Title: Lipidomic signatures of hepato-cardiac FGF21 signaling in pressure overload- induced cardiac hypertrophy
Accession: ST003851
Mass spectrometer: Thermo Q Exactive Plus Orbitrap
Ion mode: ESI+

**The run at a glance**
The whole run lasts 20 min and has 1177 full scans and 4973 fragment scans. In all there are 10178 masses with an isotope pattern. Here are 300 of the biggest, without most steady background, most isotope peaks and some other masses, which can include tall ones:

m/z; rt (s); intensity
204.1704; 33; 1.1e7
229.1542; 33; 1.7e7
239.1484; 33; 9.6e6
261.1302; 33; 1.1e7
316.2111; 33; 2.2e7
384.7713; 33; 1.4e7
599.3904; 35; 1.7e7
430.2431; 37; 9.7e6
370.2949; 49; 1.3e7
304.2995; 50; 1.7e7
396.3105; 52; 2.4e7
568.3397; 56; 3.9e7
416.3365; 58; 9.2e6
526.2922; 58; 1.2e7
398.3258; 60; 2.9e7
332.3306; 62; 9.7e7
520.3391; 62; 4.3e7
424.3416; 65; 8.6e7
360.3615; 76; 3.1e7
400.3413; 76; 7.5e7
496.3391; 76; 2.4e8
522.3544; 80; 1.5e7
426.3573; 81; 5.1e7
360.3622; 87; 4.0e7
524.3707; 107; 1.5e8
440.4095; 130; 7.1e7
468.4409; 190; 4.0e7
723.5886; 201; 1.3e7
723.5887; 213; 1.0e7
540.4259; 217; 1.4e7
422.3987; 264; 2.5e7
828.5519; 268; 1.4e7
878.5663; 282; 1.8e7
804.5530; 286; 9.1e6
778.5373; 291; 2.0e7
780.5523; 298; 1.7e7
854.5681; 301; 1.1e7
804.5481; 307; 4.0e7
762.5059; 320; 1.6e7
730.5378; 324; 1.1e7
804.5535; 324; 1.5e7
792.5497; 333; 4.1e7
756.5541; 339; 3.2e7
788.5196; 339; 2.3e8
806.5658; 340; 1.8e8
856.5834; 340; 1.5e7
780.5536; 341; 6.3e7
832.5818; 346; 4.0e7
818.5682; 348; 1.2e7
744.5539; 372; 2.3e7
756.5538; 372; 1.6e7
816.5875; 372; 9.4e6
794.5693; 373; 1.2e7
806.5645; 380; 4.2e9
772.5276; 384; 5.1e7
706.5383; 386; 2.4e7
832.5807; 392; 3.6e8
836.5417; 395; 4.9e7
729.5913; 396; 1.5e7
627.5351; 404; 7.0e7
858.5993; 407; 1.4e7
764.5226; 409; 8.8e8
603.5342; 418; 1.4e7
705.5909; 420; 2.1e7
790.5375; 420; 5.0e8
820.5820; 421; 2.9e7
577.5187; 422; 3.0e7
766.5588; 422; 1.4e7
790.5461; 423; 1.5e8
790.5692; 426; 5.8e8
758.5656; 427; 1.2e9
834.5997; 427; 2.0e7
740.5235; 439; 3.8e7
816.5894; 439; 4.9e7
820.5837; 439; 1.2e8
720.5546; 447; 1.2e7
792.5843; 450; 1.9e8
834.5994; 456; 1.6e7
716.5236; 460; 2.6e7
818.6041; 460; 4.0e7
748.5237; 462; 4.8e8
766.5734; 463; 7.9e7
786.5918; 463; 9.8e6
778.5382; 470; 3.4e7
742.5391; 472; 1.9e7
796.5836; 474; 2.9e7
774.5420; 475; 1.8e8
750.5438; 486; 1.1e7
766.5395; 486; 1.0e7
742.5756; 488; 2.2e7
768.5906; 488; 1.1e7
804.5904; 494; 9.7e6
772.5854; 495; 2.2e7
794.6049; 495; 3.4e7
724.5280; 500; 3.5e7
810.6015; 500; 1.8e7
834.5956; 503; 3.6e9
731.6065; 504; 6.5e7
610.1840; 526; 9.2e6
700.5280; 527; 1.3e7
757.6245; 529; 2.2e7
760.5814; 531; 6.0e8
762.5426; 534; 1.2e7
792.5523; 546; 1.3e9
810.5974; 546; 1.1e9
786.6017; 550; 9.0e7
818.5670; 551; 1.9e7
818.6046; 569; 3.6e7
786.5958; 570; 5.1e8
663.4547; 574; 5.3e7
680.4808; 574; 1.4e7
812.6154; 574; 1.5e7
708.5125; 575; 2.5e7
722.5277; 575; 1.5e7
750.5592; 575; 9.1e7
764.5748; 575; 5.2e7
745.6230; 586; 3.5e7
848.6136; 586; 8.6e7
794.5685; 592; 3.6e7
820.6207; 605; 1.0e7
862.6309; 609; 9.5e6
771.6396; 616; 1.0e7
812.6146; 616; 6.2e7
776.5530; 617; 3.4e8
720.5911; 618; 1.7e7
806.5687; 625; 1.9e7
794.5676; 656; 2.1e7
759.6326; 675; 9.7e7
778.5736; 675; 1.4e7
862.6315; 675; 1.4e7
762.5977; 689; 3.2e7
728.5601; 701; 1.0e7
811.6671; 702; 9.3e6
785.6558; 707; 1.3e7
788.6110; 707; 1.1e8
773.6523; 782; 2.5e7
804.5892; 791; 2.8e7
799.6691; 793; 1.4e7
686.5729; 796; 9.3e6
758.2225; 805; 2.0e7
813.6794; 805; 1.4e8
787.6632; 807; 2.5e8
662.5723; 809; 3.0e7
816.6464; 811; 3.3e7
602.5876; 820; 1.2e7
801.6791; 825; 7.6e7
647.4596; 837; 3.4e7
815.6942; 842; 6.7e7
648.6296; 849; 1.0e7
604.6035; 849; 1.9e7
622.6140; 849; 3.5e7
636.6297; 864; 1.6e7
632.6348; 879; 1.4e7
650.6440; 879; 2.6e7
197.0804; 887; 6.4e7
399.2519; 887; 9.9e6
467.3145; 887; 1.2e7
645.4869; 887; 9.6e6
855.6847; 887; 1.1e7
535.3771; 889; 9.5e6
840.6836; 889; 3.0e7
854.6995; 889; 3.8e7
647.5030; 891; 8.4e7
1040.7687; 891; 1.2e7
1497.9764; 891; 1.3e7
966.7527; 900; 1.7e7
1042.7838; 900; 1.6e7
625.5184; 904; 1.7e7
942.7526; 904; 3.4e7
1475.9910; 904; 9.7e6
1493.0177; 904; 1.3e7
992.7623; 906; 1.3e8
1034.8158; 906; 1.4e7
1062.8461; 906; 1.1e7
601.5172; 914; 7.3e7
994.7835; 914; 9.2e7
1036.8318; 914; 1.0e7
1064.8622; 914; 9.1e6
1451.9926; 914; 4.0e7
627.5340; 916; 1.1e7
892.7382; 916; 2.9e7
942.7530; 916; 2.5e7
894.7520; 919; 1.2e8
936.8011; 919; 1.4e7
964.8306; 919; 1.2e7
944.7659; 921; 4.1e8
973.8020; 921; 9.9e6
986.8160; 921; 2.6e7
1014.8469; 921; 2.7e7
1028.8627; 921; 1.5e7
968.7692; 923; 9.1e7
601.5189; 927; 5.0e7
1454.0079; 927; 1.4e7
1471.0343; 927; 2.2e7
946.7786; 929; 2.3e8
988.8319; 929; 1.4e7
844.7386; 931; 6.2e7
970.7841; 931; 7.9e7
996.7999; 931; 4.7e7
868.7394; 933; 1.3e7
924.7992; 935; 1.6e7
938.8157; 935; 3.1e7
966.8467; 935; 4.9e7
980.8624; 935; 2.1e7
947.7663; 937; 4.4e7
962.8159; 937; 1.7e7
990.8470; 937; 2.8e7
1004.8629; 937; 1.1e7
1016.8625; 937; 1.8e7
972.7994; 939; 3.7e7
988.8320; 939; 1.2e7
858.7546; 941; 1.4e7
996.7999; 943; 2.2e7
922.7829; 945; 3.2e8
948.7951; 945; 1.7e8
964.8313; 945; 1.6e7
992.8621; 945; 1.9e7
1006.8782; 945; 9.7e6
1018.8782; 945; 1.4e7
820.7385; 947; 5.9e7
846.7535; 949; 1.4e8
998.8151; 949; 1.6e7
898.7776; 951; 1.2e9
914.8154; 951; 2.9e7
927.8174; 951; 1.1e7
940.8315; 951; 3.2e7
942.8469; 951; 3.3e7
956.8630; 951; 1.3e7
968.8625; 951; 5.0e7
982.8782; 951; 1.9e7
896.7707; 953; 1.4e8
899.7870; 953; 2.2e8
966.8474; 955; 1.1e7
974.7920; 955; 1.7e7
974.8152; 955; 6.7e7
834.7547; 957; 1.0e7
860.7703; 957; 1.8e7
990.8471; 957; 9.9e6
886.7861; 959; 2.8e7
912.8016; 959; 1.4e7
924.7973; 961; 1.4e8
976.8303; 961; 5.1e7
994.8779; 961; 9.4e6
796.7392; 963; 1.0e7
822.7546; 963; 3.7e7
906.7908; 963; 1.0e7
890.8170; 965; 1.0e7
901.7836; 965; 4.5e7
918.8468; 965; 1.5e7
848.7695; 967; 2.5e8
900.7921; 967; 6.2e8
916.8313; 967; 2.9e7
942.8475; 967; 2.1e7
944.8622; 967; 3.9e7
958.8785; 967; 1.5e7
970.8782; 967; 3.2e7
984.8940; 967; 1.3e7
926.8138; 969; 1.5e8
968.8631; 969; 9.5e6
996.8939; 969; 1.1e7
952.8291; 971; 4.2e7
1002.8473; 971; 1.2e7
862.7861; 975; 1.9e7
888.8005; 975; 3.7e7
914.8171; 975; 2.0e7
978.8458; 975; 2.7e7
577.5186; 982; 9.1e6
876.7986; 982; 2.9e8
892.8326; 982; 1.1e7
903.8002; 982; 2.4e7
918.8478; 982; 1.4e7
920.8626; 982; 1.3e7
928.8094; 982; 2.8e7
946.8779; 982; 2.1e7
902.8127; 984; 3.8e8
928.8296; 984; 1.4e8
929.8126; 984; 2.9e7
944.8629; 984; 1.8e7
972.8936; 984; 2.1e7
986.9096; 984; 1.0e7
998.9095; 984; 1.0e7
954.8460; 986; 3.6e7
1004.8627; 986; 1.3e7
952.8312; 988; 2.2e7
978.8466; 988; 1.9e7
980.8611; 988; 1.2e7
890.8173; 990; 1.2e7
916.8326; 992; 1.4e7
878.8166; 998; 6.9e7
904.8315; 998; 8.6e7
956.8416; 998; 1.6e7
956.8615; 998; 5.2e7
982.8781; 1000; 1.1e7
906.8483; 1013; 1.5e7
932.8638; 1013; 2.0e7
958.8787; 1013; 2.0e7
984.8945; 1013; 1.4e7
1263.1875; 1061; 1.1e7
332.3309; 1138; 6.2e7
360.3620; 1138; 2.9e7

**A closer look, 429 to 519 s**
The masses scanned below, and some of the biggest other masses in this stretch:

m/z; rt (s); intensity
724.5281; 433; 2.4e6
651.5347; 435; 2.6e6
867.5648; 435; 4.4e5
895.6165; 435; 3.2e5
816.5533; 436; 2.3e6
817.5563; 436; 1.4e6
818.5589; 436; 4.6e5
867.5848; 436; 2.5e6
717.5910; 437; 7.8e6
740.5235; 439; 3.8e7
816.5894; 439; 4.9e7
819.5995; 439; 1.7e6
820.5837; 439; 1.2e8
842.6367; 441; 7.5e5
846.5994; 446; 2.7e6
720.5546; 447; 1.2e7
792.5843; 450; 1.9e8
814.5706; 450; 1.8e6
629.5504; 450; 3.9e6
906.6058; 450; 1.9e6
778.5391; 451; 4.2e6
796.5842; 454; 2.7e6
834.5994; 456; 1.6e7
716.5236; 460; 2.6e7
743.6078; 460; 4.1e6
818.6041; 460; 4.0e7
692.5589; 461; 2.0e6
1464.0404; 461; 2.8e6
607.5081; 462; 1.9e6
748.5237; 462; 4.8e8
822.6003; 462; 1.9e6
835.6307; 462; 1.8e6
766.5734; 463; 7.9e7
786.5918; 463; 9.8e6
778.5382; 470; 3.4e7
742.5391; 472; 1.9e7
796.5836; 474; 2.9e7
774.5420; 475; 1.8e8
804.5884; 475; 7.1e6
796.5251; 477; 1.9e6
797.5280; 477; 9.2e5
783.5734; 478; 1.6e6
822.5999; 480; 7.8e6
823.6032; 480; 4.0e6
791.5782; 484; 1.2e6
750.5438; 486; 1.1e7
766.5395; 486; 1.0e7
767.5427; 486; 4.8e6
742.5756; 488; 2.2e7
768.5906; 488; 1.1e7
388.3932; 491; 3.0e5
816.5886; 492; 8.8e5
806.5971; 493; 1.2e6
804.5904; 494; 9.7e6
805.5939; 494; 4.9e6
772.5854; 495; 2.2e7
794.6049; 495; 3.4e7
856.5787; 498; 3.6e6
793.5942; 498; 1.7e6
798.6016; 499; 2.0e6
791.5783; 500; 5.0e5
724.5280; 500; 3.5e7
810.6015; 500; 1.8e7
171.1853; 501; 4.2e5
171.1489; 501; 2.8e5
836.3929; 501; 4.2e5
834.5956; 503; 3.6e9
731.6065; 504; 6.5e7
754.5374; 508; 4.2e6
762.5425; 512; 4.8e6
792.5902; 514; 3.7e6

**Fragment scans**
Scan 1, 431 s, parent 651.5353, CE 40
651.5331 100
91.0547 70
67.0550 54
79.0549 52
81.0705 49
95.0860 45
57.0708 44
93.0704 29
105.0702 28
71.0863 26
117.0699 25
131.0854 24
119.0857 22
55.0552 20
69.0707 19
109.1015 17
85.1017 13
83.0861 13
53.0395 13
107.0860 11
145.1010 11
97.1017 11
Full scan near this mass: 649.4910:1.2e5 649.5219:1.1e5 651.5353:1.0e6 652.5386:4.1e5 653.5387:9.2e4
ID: Assigned ions: 95.0860 C7H11+, 91.0547 C7H7+, 81.0705 C6H9+, 79.0549 C6H7+, 67.0550 C5H7+, 57.0708 C4H9+. Best ion formula, uncertain: C43H71O4+.

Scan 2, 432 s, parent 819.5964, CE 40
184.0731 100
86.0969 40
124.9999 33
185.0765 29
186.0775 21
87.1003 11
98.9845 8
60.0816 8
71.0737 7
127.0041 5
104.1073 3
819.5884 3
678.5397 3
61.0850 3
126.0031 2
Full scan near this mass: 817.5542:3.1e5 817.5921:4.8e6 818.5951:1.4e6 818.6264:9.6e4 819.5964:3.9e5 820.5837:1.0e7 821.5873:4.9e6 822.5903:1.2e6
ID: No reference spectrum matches. No formula scored well. Fragments with one fitting formula: 86.0969 C5H12N+, 60.0816 C3H10N+.

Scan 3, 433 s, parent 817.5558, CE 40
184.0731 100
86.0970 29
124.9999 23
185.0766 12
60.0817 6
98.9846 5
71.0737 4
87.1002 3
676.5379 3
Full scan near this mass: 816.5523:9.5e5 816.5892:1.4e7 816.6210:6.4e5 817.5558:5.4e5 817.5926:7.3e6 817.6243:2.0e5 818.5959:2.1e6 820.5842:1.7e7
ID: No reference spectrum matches. No formula scored well. Fragments with one fitting formula: 86.0970 C5H12N+, 60.0817 C3H10N+. The spectrum may be mixed.

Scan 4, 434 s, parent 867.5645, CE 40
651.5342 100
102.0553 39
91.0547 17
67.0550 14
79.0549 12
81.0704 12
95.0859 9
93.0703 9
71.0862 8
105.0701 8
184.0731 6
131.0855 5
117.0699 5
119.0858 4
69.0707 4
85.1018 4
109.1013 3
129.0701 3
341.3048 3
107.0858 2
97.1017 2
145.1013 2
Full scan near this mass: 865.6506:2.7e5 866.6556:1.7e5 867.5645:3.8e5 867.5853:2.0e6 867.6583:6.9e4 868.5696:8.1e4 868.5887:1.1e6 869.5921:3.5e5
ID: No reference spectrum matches. No formula scored well. Fragments with one fitting formula: 102.0553 C4H8NO2+, 91.0547 C7H7+, 81.0704 C6H9+, 79.0549 C6H7+, 67.0550 C5H7+. Commonly read as 91.0547 (benzyl or tropylium), though other structures fit. The spectrum may be mixed.

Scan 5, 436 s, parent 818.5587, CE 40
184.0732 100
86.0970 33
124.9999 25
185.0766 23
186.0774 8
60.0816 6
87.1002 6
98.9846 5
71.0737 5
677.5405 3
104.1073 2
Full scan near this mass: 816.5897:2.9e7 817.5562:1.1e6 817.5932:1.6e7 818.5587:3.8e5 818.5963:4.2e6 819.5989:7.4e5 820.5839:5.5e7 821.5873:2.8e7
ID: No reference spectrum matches. No formula scored well. Fragments with one fitting formula: 86.0970 C5H12N+, 60.0816 C3H10N+. The spectrum may be mixed.

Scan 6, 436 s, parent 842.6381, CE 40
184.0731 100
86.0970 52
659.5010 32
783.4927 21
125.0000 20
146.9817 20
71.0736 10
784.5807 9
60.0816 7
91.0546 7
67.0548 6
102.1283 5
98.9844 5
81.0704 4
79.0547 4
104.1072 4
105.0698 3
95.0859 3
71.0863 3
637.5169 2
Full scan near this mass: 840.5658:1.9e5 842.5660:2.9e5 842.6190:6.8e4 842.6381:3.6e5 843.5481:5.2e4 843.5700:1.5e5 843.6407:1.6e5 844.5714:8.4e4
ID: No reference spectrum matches. No formula scored well. Fragments with one fitting formula: 91.0546 C7H7+, 86.0970 C5H12N+, 67.0548 C5H7+, 60.0816 C3H10N+.

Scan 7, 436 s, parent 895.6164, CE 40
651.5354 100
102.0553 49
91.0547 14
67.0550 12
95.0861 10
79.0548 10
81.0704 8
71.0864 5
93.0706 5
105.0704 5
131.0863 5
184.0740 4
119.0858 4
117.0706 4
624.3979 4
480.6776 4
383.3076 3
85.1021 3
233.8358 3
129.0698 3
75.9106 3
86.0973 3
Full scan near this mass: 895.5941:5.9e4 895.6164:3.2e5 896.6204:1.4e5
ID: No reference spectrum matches. No formula scored well. Fragments with one fitting formula: 102.0553 C4H8NO2+, 95.0861 C7H11+, 91.0547 C7H7+, 79.0548 C6H7+, 67.0550 C5H7+.

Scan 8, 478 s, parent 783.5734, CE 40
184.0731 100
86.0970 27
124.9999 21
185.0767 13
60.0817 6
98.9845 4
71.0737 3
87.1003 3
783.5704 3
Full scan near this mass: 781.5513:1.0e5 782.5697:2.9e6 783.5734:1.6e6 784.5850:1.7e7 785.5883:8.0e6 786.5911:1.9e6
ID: Best ion formula, uncertain: C42H82NNaO8P+. The selected precursor is its M+1 isotope peak.

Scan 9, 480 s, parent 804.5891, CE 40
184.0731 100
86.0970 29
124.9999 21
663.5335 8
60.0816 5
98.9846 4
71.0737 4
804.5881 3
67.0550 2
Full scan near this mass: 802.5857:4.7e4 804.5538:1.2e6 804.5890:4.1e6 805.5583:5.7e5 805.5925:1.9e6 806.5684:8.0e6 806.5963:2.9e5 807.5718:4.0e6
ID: Assigned ions: 184.0731 C5H15NO4P+, 124.9999 C2H6O4P+, 86.0970 C5H12N+, 60.0816 C3H10N+. Best ion formula, uncertain: C47H83NO7P+.

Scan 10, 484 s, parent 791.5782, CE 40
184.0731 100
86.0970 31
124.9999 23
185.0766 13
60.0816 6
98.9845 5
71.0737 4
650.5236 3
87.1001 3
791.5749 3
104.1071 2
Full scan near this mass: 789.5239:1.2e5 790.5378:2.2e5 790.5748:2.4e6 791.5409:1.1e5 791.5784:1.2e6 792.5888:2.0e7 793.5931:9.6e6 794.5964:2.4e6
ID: Probably PC O-38:7, C46H80NO7P, as [M+H]+. The selected precursor is its M+1 isotope peak.

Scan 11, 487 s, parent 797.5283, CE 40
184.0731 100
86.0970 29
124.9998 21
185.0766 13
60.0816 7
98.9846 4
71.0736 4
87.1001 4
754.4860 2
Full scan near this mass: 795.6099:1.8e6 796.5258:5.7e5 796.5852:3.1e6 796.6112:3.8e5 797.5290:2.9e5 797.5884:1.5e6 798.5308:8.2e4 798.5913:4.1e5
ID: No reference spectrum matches. No formula scored well. Fragments with one fitting formula: 86.0970 C5H12N+, 60.0816 C3H10N+. The spectrum may be mixed.

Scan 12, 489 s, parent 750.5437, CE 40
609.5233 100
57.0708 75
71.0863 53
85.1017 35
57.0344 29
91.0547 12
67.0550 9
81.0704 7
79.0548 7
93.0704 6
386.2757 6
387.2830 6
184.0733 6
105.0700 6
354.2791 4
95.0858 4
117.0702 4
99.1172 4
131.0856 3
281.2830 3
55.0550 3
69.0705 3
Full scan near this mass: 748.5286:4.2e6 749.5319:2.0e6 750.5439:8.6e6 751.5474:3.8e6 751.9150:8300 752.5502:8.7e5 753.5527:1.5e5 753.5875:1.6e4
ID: Peaks explained: 91.0547 C7H7+, 85.1017 C6H13+, 71.0863 C5H11+, 67.0550 C5H7+, 57.0708 C4H9+, 57.0344 C3H5O+. The ion is C43H77NO7P+. Likely class: Glycerophospholipids.

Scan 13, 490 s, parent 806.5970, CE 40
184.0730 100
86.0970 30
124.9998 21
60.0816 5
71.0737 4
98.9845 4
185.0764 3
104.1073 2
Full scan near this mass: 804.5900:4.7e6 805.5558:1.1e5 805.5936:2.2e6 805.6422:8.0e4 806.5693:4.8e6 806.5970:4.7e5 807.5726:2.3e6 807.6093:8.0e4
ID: Best ion formula, uncertain: C47H83NO7P+. The spectrum may be mixed.

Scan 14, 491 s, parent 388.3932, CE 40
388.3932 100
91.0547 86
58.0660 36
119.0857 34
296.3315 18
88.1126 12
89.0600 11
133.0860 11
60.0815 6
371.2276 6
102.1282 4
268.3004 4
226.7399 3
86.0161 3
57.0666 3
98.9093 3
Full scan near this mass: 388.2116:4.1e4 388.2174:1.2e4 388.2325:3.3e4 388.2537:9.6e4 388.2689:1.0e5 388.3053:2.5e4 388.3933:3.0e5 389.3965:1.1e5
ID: Assigned ions: 296.3315 C20H42N+, 119.0857 C9H11+, 91.0547 C7H7+, 58.0660 C3H8N+. [M]+ of C27H50N; probably N-Benzyldimethylstearyl ammonium, CCCCCCCCCCCCCCCCCC[N+](C)(C)Cc1ccccc1 or a near isomer. Likely class: Benzene and substituted derivatives. The spectrum may be mixed.

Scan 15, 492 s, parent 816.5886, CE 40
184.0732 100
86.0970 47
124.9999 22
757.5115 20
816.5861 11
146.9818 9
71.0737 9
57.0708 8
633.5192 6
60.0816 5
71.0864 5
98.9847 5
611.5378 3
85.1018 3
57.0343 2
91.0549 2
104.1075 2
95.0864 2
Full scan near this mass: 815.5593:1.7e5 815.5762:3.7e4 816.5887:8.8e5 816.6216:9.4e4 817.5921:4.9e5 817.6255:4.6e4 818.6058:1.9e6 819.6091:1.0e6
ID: Peaks explained: 146.9818 C2H5NaO4P+, 86.0970 C5H12N+, 71.0864 C5H11+, 60.0816 C3H10N+, 57.0708 C4H9+. Best ion formula, uncertain: C46H84NNaO7P+. Likely class: Glycerophospholipids.

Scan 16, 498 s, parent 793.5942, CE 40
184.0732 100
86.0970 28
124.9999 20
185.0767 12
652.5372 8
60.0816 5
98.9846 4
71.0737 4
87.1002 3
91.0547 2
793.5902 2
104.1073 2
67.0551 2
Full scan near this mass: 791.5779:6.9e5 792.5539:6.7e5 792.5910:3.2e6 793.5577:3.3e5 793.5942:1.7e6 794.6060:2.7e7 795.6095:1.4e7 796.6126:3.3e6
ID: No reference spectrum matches. No formula scored well. Fragments with one fitting formula: 86.0970 C5H12N+, 60.0816 C3H10N+.

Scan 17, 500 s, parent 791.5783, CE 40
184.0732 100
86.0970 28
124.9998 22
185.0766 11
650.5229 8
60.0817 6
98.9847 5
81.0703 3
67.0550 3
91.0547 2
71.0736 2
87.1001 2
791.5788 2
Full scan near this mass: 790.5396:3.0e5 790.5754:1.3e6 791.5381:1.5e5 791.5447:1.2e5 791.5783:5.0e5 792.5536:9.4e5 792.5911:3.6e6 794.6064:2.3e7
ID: Probably PC O-38:7, C46H80NO7P, as [M+H]+. The selected precursor is its M+1 isotope peak.

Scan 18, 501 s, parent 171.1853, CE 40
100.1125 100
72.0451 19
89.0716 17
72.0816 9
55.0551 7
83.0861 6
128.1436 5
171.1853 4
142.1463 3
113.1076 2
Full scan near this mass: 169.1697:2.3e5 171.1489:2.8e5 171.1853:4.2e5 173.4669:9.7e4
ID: Assigned product ions: 100.1125 C6H14N+, 72.0816 C4H10N+. Ion C10H23N2+, likely [M+H]+ of C10H22N2; structure open.

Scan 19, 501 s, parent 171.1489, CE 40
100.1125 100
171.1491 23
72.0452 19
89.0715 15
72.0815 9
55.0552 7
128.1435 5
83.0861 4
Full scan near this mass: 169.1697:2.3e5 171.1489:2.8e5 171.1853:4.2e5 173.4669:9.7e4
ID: Assigned product ions: 128.1435 C8H18N+, 100.1125 C6H14N+, 89.0715 C3H9N2O+, 72.0815 C4H10N+, 72.0452 C3H6NO+, 55.0552 C4H7+. Ion C9H19N2O+, likely [M+H]+ of C9H18N2O; structure open. The spectrum may be mixed.

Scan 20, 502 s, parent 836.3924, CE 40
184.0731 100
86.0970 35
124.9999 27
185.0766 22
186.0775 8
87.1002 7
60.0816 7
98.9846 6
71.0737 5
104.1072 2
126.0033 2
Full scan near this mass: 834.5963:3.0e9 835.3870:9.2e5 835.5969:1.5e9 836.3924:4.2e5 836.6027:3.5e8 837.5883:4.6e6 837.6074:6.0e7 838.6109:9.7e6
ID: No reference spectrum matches. No formula scored well. Fragments with one fitting formula: 86.0970 C5H12N+, 60.0816 C3H10N+. The spectrum may be mixed.

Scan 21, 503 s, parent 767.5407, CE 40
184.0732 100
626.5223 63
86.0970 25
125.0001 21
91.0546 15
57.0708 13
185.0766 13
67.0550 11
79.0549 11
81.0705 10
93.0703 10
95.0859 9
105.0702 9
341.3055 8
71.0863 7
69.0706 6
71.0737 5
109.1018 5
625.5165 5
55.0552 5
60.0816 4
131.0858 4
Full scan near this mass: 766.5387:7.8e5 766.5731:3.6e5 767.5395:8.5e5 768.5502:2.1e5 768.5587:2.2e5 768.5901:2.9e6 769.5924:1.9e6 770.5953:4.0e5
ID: The ion is C43H77NO8P+. The selected precursor is its M+1 isotope peak.

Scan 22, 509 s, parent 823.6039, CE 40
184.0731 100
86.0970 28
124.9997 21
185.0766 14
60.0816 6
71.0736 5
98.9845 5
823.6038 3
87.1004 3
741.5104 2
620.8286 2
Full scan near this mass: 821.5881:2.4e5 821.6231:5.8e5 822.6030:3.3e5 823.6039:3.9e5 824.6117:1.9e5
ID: Best ion formula, uncertain: C47H85NO8P+.

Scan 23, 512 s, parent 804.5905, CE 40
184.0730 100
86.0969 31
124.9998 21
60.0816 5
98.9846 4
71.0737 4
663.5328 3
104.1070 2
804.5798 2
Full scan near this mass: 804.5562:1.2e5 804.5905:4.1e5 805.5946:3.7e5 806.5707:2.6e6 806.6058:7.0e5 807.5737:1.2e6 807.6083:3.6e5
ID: Best ion formula, uncertain: C47H83NO7P+.

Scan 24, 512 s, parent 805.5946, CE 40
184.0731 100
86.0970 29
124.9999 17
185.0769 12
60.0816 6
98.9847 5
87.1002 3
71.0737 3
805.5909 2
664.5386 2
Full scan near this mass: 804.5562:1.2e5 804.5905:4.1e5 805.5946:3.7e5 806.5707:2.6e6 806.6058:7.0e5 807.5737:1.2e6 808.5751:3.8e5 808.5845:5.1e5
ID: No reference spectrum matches. No formula scored well. Fragments with one fitting formula: 86.0970 C5H12N+, 60.0816 C3H10N+.

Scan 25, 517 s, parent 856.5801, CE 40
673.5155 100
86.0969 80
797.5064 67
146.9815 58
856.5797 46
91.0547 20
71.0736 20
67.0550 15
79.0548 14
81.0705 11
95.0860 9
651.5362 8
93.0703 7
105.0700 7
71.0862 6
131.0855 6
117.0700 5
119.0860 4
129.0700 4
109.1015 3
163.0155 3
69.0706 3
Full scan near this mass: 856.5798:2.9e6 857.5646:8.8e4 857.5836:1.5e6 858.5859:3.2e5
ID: Ion C48H84NNaO8P+, likely [M+Na]+ of C48H84NO8P; structure open. Likely class: Glycerophospholipids.

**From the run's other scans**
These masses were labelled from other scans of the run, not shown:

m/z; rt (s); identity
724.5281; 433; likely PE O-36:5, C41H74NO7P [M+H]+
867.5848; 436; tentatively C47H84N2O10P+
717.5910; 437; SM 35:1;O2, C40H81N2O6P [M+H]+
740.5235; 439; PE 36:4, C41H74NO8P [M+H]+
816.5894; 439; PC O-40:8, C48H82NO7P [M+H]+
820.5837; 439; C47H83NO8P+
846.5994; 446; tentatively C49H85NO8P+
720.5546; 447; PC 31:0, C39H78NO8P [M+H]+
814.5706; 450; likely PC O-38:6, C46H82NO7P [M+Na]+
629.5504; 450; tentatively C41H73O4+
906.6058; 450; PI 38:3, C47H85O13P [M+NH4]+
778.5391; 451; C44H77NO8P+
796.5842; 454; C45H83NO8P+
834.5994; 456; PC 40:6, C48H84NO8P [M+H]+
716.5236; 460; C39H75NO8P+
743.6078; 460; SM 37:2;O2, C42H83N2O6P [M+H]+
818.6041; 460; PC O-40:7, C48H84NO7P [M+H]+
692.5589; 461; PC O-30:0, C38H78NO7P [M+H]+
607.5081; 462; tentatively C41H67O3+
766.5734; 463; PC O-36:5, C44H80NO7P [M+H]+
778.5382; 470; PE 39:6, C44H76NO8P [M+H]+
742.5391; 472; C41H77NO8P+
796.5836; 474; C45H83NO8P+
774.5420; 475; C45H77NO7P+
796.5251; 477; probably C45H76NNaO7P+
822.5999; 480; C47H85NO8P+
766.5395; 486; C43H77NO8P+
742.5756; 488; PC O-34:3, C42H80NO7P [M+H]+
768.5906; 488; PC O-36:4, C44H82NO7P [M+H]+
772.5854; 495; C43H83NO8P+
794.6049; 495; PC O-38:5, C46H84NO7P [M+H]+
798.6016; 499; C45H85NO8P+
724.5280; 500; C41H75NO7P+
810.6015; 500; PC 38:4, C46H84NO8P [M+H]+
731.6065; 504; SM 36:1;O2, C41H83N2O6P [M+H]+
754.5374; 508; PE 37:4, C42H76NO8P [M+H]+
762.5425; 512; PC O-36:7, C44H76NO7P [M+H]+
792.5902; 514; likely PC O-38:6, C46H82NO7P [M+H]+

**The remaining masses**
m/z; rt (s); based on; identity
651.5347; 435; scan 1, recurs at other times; tentatively C43H71O4+ (perhaps background, or a peak's tail)
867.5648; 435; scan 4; unassigned
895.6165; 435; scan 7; unassigned
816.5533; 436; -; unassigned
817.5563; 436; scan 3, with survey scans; probably an isotope peak of 816.5533
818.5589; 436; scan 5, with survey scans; probably an isotope peak of 816.5533
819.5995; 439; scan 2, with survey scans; probably an isotope peak of 816.5894
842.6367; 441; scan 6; unassigned
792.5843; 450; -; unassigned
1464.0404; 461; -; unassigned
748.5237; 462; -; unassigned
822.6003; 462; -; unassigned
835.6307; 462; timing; probably [M+NH4]+ of the molecule that gives 818.6041 (PC O-40:7)
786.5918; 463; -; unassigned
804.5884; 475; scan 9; tentatively C47H83NO7P+
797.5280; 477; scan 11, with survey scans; probably an isotope peak of 796.5251
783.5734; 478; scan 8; perhaps an isotope peak of C42H82NNaO8P+
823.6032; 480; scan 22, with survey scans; probably an isotope peak of 822.5999
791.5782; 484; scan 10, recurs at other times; perhaps an isotope peak of C46H81NO7P+ (perhaps background, or a peak's tail)
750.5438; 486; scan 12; C43H77NO7P+
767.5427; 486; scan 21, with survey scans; probably an isotope peak of 766.5395
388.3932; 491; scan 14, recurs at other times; likely N-Benzyldimethylstearyl ammonium or an isomer, C27H50N [M]+ (the spectrum may be mixed), usually a lab contaminant (perhaps background, or a peak's tail)
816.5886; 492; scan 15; tentatively C46H84NNaO7P+
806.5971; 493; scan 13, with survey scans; probably an isotope peak of 804.5904
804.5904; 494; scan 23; tentatively C47H83NO7P+
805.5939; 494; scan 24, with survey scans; probably an isotope peak of 804.5904
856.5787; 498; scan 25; probably C48H84NO8P [M+Na]+
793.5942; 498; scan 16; unassigned
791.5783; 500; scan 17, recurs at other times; perhaps an isotope peak of C46H81NO7P+ (perhaps background, or a peak's tail)
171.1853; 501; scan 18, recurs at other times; probably C10H22N2 [M+H]+ (perhaps background, or a peak's tail)
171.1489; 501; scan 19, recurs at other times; probably C9H18N2O [M+H]+ (the spectrum may be mixed) (perhaps background, or a peak's tail)
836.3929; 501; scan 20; unassigned
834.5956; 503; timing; probably [M+H]+ of the molecule that gives 856.5787 (C48H84NO8P)

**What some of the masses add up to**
- At 460 s, 2 masses probably come from one molecule, PC O-40:7 (C48H84NO7P): 818.6041 [M+H]+ and 835.6307 [M+NH4]+.
- At 498 s, 2 masses probably come from one molecule, C48H84NO8P: 856.5787 [M+Na]+ and 834.5956 [M+H]+.